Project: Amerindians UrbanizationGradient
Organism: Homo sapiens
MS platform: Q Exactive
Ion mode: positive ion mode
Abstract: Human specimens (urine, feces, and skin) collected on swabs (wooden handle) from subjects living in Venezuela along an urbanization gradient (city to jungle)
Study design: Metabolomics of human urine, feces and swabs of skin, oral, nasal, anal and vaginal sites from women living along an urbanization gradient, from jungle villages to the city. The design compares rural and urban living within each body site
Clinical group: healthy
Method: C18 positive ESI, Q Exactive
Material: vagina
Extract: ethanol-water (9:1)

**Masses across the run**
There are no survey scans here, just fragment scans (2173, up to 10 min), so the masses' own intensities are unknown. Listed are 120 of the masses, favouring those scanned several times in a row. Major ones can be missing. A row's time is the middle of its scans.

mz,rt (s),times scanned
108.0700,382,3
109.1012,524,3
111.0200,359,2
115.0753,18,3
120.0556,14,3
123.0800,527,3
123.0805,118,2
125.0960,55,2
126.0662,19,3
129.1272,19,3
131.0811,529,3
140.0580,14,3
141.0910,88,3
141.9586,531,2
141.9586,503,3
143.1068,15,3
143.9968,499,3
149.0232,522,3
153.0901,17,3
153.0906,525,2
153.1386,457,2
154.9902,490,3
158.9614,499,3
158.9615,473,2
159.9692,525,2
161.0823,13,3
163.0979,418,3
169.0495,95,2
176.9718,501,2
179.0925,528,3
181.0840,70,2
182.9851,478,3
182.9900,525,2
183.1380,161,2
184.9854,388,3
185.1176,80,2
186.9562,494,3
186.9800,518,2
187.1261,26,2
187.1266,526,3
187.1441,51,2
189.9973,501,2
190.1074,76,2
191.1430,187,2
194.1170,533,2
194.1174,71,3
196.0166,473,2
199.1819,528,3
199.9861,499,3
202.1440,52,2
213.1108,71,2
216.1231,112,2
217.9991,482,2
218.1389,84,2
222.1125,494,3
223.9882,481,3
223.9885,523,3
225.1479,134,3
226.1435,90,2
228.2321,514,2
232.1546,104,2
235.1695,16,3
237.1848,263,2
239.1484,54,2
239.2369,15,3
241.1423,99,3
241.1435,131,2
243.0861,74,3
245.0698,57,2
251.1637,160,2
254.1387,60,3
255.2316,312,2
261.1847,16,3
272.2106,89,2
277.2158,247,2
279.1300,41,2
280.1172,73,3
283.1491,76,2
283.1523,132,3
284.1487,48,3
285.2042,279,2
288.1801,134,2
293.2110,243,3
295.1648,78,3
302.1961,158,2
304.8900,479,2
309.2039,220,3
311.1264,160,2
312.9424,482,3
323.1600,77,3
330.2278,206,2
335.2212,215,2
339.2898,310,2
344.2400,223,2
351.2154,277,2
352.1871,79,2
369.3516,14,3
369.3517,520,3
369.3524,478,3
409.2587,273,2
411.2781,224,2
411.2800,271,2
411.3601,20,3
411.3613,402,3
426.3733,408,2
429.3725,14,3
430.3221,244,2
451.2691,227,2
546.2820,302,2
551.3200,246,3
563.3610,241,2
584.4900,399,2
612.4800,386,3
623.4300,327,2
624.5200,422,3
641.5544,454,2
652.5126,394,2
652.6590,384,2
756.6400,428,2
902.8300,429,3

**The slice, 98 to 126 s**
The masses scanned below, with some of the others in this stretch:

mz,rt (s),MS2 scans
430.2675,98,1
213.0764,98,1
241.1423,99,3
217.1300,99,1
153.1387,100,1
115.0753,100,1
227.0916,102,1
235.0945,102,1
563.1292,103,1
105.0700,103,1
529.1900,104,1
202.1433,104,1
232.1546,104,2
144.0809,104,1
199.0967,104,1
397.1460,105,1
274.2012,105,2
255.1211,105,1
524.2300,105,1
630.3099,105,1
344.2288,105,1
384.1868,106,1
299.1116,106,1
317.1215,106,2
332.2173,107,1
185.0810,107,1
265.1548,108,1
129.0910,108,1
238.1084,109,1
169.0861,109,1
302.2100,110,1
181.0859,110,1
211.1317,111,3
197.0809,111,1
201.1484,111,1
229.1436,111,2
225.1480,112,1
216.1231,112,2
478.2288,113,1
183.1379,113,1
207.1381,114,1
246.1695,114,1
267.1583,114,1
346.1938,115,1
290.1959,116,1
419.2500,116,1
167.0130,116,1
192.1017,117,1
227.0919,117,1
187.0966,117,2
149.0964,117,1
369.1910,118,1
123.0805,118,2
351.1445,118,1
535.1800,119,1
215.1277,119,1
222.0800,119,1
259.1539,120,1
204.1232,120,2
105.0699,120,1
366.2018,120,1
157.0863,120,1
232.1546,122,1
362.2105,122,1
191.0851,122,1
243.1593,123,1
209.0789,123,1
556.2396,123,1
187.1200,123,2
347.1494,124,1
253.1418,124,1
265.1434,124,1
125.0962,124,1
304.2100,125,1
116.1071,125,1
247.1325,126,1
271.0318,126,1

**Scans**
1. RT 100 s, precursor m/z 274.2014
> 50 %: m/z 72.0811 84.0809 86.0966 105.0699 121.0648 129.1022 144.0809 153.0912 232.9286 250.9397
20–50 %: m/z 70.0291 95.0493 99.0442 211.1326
Tentative composition C14H28NO4+. A better scan would help confirm this. Confidence 0.71.
Fragment ions:
211.1326 C12H19O3+
144.0809 C10H10N+
121.0648 C8H9O+
105.0699 C8H9+
99.0442 C5H7O2+
95.0493 C6H7O+
86.0966 C5H12N+
84.0809 C5H10N+
72.0811 C4H10N+
70.0291 C3H4NO+

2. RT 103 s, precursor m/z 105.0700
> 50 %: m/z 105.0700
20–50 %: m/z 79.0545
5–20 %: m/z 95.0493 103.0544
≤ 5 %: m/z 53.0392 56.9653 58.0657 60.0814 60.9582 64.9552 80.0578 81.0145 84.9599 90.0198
Composition C8H9+; not identified further. May be an in-source fragment.

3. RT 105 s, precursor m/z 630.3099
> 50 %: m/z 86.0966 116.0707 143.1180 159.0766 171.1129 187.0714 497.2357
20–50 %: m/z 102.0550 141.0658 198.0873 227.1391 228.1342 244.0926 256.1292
Likely formula C26H43N7O11 ([M+H]+, ion C26H44N7O11+). Confidence 0.99. Class: Polypeptides.
Fragment ions:
244.0926 C9H14N3O5+
228.1342 C10H18N3O3+
227.1391 C11H19N2O3+
198.0873 C8H12N3O3+
187.0714 C7H11N2O4+
171.1129 C8H15N2O2+
159.0766 C6H11N2O3+
143.1180 C7H15N2O+
141.0658 C6H9N2O2+
116.0707 C5H10NO2+
102.0550 C4H8NO2+
86.0966 C5H12N+

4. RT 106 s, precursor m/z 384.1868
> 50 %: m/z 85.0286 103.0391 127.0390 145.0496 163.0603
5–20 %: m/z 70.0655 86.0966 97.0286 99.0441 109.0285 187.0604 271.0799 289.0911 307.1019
Likely formula C15H26O10 ([M+NH4]+, ion C15H30NO10+). Confidence 0.99. Class: Saccharolipids.
Fragment ions:
307.1019 C12H19O9+
289.0911 C12H17O8+
271.0799 C12H15O7+
187.0604 C8H11O5+
163.0603 C6H11O5+
145.0496 C6H9O4+
127.0390 C6H7O3+
109.0285 C6H5O2+
103.0391 C4H7O3+
99.0441 C5H7O2+
97.0286 C5H5O2+
85.0286 C4H5O2+
Chance of each structure for C15H26O10 [M+NH4]+:
CC(C)OC1OC(COC(=O)CC(C)(O)CC(=O)O)C(O)C(O)C1O 22%
CC(C)OC1OC(CO)C(OC(=O)CC(C)(O)CC(=O)O)C(O)C1O 13%
other 65%

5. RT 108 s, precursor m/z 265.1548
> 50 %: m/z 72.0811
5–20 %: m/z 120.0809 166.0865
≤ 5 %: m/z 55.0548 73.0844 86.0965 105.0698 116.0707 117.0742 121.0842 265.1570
[M+H]+ of C14H20N2O3; probably Valylphenylalanine, CC(C)C(N)C(=O)NC(Cc1ccccc1)C(=O)O or a near isomer. Confidence 0.77. Class: Carboxylic acids and derivatives.
Fragment ions:
265.1570 C14H21N2O3+ precursor
166.0865 C9H12NO2+ (C5H9NO lost)
120.0809 C8H10N+
72.0811 C4H10N+
55.0548 C4H7+

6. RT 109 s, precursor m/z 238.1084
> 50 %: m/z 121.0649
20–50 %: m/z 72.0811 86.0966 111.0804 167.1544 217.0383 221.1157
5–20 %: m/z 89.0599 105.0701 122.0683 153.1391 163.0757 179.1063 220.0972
Tentative composition C12H16NO4+. Confidence 0.70.
Fragment ions:
220.0972 C12H14NO3+ (H2O lost)
179.1063 C11H15O2+ (CHNO2 lost)
163.0757 C10H11O2+ (C2H5NO2 lost)
121.0649 C8H9O+
111.0804 C7H11O+
105.0701 C8H9+
89.0599 C4H9O2+
86.0966 C5H12N+
72.0811 C4H10N+

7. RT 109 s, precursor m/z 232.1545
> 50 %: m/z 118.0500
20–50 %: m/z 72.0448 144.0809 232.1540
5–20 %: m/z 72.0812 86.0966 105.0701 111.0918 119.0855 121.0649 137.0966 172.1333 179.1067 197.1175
Tentative composition C11H22NO4+. Confidence 0.87.
Fragment ions:
232.1540 C11H22NO4+ precursor
197.1175 C11H17O3+ (H2O + NH3 lost)
179.1067 C11H15O2+ (2 H2O + NH3 lost)
172.1333 C9H18NO2+ (C2H4O2 lost)
144.0809 C10H10N+
137.0966 C9H13O+
121.0649 C8H9O+
119.0855 C9H11+
118.0500 C4H8NO3+
105.0701 C8H9+
86.0966 C5H12N+
72.0812 C4H10N+
72.0448 C3H6NO+

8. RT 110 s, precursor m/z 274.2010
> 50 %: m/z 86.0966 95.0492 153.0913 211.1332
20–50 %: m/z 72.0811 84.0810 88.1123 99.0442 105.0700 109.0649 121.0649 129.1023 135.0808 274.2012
Composition C14H28NO4+; not identified further. A better scan would help confirm this. Confidence 0.93.
Fragment ions:
274.2012 C14H28NO4+ precursor
211.1332 C12H19O3+
135.0808 C9H11O+
121.0649 C8H9O+
109.0649 C7H9O+
105.0700 C8H9+
99.0442 C5H7O2+
95.0492 C6H7O+
88.1123 C5H14N+
86.0966 C5H12N+
84.0810 C5H10N+
72.0811 C4H10N+

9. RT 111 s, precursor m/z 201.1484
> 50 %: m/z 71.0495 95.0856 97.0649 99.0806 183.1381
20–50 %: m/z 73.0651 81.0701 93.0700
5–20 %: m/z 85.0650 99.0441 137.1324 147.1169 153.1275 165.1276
Losses from the precursor: H2O to 183.1381, 2 H2O to 165.1276, 3 H2O to 147.1169, CH2O2 + H2O to 137.1324. Fragments with one fitting formula: 137.1324 C10H17+, 95.0856 C7H11+, 81.0701 C6H9+, 71.0495 C4H7O+.

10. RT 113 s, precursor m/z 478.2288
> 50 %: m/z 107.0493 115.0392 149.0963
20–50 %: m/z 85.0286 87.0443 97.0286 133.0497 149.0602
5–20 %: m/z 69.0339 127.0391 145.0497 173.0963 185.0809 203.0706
Composition C21H36NO11+; not identified further. Confidence 1.00. Class: Fatty Acyls.
Fragment ions:
203.0706 C12H11O3+
185.0809 C9H13O4+
173.0963 C12H13O+
149.0963 C10H13O+
149.0602 C9H9O2+
145.0497 C6H9O4+
133.0497 C5H9O4+
127.0391 C6H7O3+
115.0392 C5H7O3+
107.0493 C7H7O+
97.0286 C5H5O2+
87.0443 C4H7O2+
85.0286 C4H5O2+
69.0339 C4H5O+

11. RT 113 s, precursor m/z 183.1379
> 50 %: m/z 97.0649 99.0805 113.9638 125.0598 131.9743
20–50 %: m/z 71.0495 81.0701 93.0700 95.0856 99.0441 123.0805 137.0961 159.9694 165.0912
Likely formula C11H18O2 ([M+H]+, ion C11H19O2+). Confidence 0.74.
Fragment ions:
137.0961 C9H13O+ (C2H6O lost)
125.0598 C7H9O2+ (C4H10 lost)
123.0805 C8H11O+ (C3H8O lost)
99.0805 C6H11O+ (C5H8O lost)
99.0441 C5H7O2+ (C6H12 lost)
97.0649 C6H9O+ (C5H10O lost)
95.0856 C7H11+ (C4H8O2 lost)
93.0700 C7H9+ (C4H10O2 lost)
81.0701 C6H9+
71.0495 C4H7O+

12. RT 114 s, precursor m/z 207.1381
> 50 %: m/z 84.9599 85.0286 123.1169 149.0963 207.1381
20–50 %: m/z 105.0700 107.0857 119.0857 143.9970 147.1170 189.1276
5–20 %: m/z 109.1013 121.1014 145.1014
Losses from the precursor: H2O to 189.1276, C2H4O2 to 147.1170. Fragments with one fitting formula: 147.1170 C11H15+, 145.1014 C11H13+, 123.1169 C9H15+, 119.0857 C9H11+, 109.1013 C8H13+, 107.0857 C8H11+, 105.0700 C8H9+, 85.0286 C4H5O2+.

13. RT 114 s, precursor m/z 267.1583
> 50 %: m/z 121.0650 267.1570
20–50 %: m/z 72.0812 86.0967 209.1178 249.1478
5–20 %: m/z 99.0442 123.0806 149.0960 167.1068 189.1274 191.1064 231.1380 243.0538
Losses from the precursor: H2O to 249.1478, 2 H2O to 231.1380. Fragments with one fitting formula: 86.0967 C5H12N+, 72.0812 C4H10N+. Often a marker: 86.0967 (leucine or isoleucine immonium); isomers are possible.

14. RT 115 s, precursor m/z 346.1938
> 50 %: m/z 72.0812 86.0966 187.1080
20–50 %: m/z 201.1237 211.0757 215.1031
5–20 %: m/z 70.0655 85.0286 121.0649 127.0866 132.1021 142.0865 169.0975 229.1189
Fragments with one fitting formula: 86.0966 C5H12N+, 85.0286 C4H5O2+, 72.0812 C4H10N+, 70.0655 C4H8N+. Often a marker: 86.0966 (leucine or isoleucine immonium); isomers are possible.

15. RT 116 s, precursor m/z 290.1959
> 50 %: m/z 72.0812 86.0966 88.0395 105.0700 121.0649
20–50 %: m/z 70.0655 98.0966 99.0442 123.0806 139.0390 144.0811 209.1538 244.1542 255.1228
Tentative composition C14H28NO5+. Confidence 0.63.
Fragment ions:
244.1542 C12H22NO4+ (C2H6O lost)
209.1538 C13H21O2+
144.0811 C10H10N+
139.0390 C7H7O3+
123.0806 C8H11O+
121.0649 C8H9O+
105.0700 C8H9+
99.0442 C5H7O2+
98.0966 C6H12N+
88.0395 C3H6NO2+
86.0966 C5H12N+
72.0812 C4H10N+
70.0655 C4H8N+

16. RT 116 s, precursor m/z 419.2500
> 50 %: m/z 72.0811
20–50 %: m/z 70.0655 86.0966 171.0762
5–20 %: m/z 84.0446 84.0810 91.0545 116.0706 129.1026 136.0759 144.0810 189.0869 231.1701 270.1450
Likely formula C18H34N4O7 ([M+H]+, ion C18H35N4O7+). Confidence 0.94. Class: Carboxylic acids and derivatives.
Fragment ions:
270.1450 C12H20N3O4+
231.1701 C11H23N2O3+
189.0869 C7H13N2O4+
171.0762 C7H11N2O3+
144.0810 C10H10N+
136.0759 C8H10NO+
129.1026 C6H13N2O+
116.0706 C5H10NO2+
91.0545 C7H7+
86.0966 C5H12N+
84.0810 C5H10N+
84.0446 C4H6NO+
72.0811 C4H10N+
70.0655 C4H8N+
Chance of each structure for C18H34N4O7 [M+H]+:
CC(C)CC(NC(=O)C(NC(=O)C(NC(=O)C(N)CO)C(C)O)C(C)C)C(=O)O 22%
CCC(C)C(NC(=O)C(NC(=O)C(NC(=O)C(N)CO)C(C)O)C(C)C)C(=O)O (in silico) 3%
other 75%

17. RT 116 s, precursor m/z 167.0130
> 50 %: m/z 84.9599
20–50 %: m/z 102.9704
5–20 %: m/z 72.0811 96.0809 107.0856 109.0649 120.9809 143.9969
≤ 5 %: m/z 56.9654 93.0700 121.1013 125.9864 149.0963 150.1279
Reads as inorganic or metal-containing ion. Confidence 0.80.

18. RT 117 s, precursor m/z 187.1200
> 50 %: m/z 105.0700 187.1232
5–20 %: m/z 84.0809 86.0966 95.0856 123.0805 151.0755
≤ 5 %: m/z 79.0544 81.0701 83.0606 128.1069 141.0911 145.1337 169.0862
Likely formula C12H14N2 ([M+H]+, ion C12H15N2+). Confidence 0.86.
Fragment ions:
187.1232 C12H15N2+ precursor
105.0700 C8H9+ (C4H6N2 lost)
95.0856 C7H11+ (C5H4N2 lost)
84.0809 C5H10N+
83.0606 C4H7N2+
81.0701 C6H9+

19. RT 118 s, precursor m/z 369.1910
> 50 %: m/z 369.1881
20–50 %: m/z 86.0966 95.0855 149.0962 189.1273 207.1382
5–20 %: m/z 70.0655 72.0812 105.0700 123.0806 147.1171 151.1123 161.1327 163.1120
Losses from the precursor: C6H10O5 to 207.1382, C6H12O6 to 189.1273. Fragments with one fitting formula: 161.1327 C12H17+, 151.1123 C10H15O+, 147.1171 C11H15+, 105.0700 C8H9+, 95.0855 C7H11+, 86.0966 C5H12N+, 72.0812 C4H10N+, 70.0655 C4H8N+. Often a marker: 86.0966 (leucine or isoleucine immonium), 70.0655 (proline immonium); isomers are possible. Candidate ion formulas, none certain: C20H25N4O3+, score 0.14.

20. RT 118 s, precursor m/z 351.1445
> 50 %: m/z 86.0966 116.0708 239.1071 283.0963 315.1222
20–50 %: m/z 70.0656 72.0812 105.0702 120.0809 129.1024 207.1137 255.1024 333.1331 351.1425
Losses from the precursor: H2O to 333.1331, 2 H2O to 315.1222. Candidate ion formulas, none certain: C19H19N4O3+, score 0.52. The first would be C19H18N4O3 as [M+H]+. If C19H19N4O3+: fragment formulas: 333.1331 C19H17N4O2+, 255.1024 C16H15O3+, 239.1071 C16H15O2+, 207.1137 C11H15N2O2+, 120.0809 C8H10N+, 116.0708 C5H10NO2+, 105.0702 C8H9+, 86.0966 C5H12N+, 72.0812 C4H10N+, 70.0656 C4H8N+.

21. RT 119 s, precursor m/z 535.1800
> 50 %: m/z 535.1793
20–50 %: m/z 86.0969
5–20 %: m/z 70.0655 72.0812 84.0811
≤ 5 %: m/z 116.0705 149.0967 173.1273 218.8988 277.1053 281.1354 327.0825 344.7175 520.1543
Fragments with one fitting formula: 149.0967 C10H13O+, 116.0705 C5H10NO2+, 86.0969 C5H12N+, 84.0811 C5H10N+, 72.0812 C4H10N+, 70.0655 C4H8N+. Often a marker: 86.0969 (leucine or isoleucine immonium), 84.0811 (lysine or pipecolate immonium), 70.0655 (proline immonium); isomers are possible.

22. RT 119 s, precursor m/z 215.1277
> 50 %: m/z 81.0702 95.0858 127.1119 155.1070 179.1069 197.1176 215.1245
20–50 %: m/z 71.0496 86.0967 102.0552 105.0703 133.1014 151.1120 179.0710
Losses from the precursor: H2O to 197.1176, 2 H2O to 179.1069, C2H4O2 to 155.1070, CH2O2 + H2O to 151.1120. Fragments with one fitting formula: 95.0858 C7H11+, 86.0967 C5H12N+, 81.0702 C6H9+, 71.0496 C4H7O+. Often a marker: 86.0967 (leucine or isoleucine immonium); isomers are possible.

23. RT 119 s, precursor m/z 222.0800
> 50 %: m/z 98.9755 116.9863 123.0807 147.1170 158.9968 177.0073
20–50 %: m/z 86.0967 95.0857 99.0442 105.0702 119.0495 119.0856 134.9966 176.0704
Tentative composition C8H16NO4S+. The call may need more than this one scan.

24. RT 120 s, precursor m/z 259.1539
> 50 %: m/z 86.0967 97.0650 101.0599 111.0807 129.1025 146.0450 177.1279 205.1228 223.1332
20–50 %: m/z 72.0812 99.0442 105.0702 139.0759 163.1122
Losses from the precursor: 2 H2O to 223.1332, 3 H2O to 205.1228. Fragments with one fitting formula: 86.0967 C5H12N+, 72.0812 C4H10N+. Often a marker: 86.0967 (leucine or isoleucine immonium); isomers are possible.

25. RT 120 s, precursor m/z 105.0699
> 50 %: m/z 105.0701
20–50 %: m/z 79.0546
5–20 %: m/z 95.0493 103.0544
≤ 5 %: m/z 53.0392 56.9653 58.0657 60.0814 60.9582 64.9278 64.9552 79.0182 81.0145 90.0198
Composition C8H9+; not identified further.

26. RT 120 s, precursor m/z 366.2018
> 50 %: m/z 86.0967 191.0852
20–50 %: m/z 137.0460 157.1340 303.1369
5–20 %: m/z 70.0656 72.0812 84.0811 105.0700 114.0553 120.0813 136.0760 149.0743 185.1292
Likely formula C18H27N3O5 ([M+H]+, ion C18H28N3O5+). Confidence 0.82.
Fragment ions:
191.0852 C15H11+
185.1292 C9H17N2O2+
157.1340 C8H17N2O+
136.0760 C8H10NO+
120.0813 C8H10N+
114.0553 C5H8NO2+
105.0700 C8H9+
86.0967 C5H12N+
84.0811 C5H10N+
72.0812 C4H10N+
70.0656 C4H8N+
Chance of each structure for C18H27N3O5 [M+H]+:
Ile-Ala-Tyr, CCC(C)C(N)C(=O)NC(C)C(=O)NC(Cc1ccc(O)cc1)C(=O)O 14%
Ala-Ile-Tyr, CCC(C)C(NC(=O)C(C)N)C(=O)NC(Cc1ccc(O)cc1)C(=O)O 13%
Ala-Leu-Tyr, CC(C)CC(NC(=O)C(C)N)C(=O)NC(Cc1ccc(O)cc1)C(=O)O 10%
Leu-Ala-Tyr, CC(C)CC(N)C(=O)NC(C)C(=O)NC(Cc1ccc(O)cc1)C(=O)O 9%
other 54%

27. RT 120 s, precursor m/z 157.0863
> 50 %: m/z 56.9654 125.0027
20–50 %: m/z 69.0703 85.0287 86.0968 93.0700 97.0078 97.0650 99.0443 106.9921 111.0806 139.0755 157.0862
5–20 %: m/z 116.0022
Losses from the precursor: H2O to 139.0755, CH2O2 to 111.0806, C2H4O2 to 97.0650, CH2O2 + H2O to 93.0700. Fragments with one fitting formula: 93.0700 C7H9+, 85.0287 C4H5O2+, 69.0703 C5H9+.

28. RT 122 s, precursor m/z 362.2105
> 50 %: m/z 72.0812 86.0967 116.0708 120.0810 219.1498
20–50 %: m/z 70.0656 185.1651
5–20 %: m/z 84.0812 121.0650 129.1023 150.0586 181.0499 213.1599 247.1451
Likely formula C19H27N3O4 ([M+H]+, ion C19H28N3O4+). Confidence 0.89. Class: Carboxylic acids and derivatives.
Fragment ions:
247.1451 C14H19N2O2+
219.1498 C13H19N2O+
213.1599 C11H21N2O2+
185.1651 C10H21N2O+
181.0499 C9H9O4+
129.1023 C6H13N2O+
121.0650 C8H9O+
120.0810 C8H10N+
116.0708 C5H10NO2+
86.0967 C5H12N+
84.0812 C5H10N+
72.0812 C4H10N+
70.0656 C4H8N+
Chance of each structure for C19H27N3O4 [M+H]+:
Val-Phe-Pro, CC(C)C(N)C(=O)NC(Cc1ccccc1)C(=O)N1CCCC1C(=O)O 43%
other 57%

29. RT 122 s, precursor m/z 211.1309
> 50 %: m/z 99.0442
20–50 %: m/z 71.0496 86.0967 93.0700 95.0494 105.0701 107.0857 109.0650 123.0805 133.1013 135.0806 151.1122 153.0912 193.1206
Losses from the precursor: H2O to 193.1206. Fragments with one fitting formula: 86.0967 C5H12N+, 71.0496 C4H7O+. Often a marker: 86.0967 (leucine or isoleucine immonium); isomers are possible.

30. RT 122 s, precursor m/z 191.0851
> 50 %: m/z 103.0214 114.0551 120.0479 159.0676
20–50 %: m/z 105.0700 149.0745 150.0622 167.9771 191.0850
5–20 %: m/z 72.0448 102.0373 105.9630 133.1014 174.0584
Tentative composition C7H15N2O2S+. Confidence 0.81. Class: Carboxylic acids and derivatives. A better scan would help confirm this.
Fragment ions:
191.0850 C7H15N2O2S+ precursor
174.0584 C7H12NO2S+ (NH3 lost)
149.0745 C5H13N2OS+ (C2H2O lost)
120.0479 C4H10NOS+ (C3H5NO lost)
114.0551 C5H8NO2+ (C2H7NS lost)
103.0214 C4H7OS+ (C3H8N2O lost)
102.0373 C4H8NS+ (C3H7NO2 lost)
72.0448 C3H6NO+

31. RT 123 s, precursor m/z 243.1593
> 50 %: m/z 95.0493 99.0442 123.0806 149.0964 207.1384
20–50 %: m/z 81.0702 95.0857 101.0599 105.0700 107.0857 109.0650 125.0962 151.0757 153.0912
Losses from the precursor: 2 H2O to 207.1384. Fragments with one fitting formula: 107.0857 C8H11+, 95.0857 C7H11+, 81.0702 C6H9+.

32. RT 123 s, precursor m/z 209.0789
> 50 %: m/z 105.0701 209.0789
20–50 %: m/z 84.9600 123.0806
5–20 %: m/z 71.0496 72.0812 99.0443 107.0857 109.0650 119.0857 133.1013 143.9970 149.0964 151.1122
Tentative composition C9H14NaO4+. Confidence 0.56.
Fragment ions:
209.0789 C9H14NaO4+ precursor
123.0806 C8H11O+ (CH3NaO3 lost)
109.0650 C7H9O+
107.0857 C8H11+
105.0701 C8H9+
99.0443 C5H7O2+
71.0496 C4H7O+

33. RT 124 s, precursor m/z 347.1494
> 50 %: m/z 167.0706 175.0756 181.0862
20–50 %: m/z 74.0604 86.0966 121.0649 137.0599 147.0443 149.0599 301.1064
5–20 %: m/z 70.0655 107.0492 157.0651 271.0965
Losses from the precursor: C2H6O to 301.1064. Fragments with one fitting formula: 86.0966 C5H12N+, 74.0604 C3H8NO+, 70.0655 C4H8N+. Often a marker: 86.0966 (leucine or isoleucine immonium); isomers are possible.

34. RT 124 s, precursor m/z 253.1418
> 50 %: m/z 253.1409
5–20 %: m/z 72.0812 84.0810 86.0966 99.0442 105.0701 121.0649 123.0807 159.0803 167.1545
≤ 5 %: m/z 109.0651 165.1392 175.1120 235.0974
Fragments with one fitting formula: 105.0701 C8H9+, 86.0966 C5H12N+, 84.0810 C5H10N+, 72.0812 C4H10N+. Often a marker: 86.0966 (leucine or isoleucine immonium), 84.0810 (lysine or pipecolate immonium); isomers are possible.

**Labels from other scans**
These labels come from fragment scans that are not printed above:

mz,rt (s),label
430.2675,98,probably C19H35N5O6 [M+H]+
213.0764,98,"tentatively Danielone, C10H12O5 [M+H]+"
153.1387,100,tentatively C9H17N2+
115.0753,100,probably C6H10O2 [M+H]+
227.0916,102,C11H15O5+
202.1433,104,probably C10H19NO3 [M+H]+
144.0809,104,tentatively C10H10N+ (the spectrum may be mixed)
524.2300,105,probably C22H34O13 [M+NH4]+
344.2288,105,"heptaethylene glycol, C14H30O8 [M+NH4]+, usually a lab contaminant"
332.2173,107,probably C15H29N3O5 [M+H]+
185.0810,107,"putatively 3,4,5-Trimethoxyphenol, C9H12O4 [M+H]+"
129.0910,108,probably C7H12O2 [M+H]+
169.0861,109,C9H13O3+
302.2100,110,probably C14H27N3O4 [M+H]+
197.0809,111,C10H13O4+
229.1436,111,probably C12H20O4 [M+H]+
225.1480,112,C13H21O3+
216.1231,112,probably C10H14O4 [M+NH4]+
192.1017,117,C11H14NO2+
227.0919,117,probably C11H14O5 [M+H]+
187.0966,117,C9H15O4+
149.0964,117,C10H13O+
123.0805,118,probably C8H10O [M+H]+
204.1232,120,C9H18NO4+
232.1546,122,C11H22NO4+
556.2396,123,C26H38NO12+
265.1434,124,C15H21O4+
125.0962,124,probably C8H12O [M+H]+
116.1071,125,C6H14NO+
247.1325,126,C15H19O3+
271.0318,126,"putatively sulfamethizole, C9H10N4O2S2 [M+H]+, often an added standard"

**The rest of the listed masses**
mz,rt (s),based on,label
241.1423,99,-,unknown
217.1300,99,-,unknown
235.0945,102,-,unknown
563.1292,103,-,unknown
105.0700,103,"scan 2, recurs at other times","probably C8H9+ (perhaps background, or a peak's tail)"
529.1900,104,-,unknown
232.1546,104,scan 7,tentatively C11H22NO4+
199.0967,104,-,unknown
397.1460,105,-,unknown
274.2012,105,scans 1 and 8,tentatively C14H28NO4+
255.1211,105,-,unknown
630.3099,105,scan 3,probably C26H43N7O11 [M+H]+
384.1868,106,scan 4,probably C15H26O10 [M+NH4]+
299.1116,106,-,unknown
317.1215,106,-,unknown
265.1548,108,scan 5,"likely Valylphenylalanine or an isomer, C14H20N2O3 [M+H]+"
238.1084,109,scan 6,tentatively C12H16NO4+
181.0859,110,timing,probably [M+H-H2O]+ of the molecule that gives 216.1231 (C10H14O4)
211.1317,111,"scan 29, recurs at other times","unknown (perhaps background, or a peak's tail)"
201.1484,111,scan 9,unknown
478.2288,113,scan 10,C21H36NO11+
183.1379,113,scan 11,probably C11H18O2 [M+H]+
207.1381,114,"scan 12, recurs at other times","unknown (perhaps background, or a peak's tail)"
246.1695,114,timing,probably [M+NH4]+ of the molecule that gives 229.1436 (C12H20O4)
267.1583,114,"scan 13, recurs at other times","unknown (perhaps background, or a peak's tail)"
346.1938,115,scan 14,unknown
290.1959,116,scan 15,tentatively C14H28NO5+
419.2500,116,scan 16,probably C18H34N4O7 [M+H]+
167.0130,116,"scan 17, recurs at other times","probably an inorganic or metal-containing ion (perhaps background, or a peak's tail)"
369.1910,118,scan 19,unknown
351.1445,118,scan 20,unknown
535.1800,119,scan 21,unknown
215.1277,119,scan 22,unknown
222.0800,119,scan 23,tentatively C8H16NO4S+
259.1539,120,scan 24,unknown
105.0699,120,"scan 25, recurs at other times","probably C8H9+ (perhaps background, or a peak's tail)"
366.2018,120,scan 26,probably C18H27N3O5 [M+H]+
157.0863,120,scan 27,unknown
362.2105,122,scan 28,probably C19H27N3O4 [M+H]+
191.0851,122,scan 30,tentatively C7H15N2O2S+
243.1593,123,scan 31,unknown
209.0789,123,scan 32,tentatively C9H14NaO4+
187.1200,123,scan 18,probably C12H14N2 [M+H]+
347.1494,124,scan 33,unknown
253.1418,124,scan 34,unknown
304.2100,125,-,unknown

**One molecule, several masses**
- At 111 s, 2 masses probably come from one molecule, C12H20O4: 229.1436 [M+H]+ and 246.1695 [M+NH4]+.
- At 112 s, 2 masses probably come from one molecule, C10H14O4: 216.1231 [M+NH4]+ and 181.0859 [M+H-H2O]+.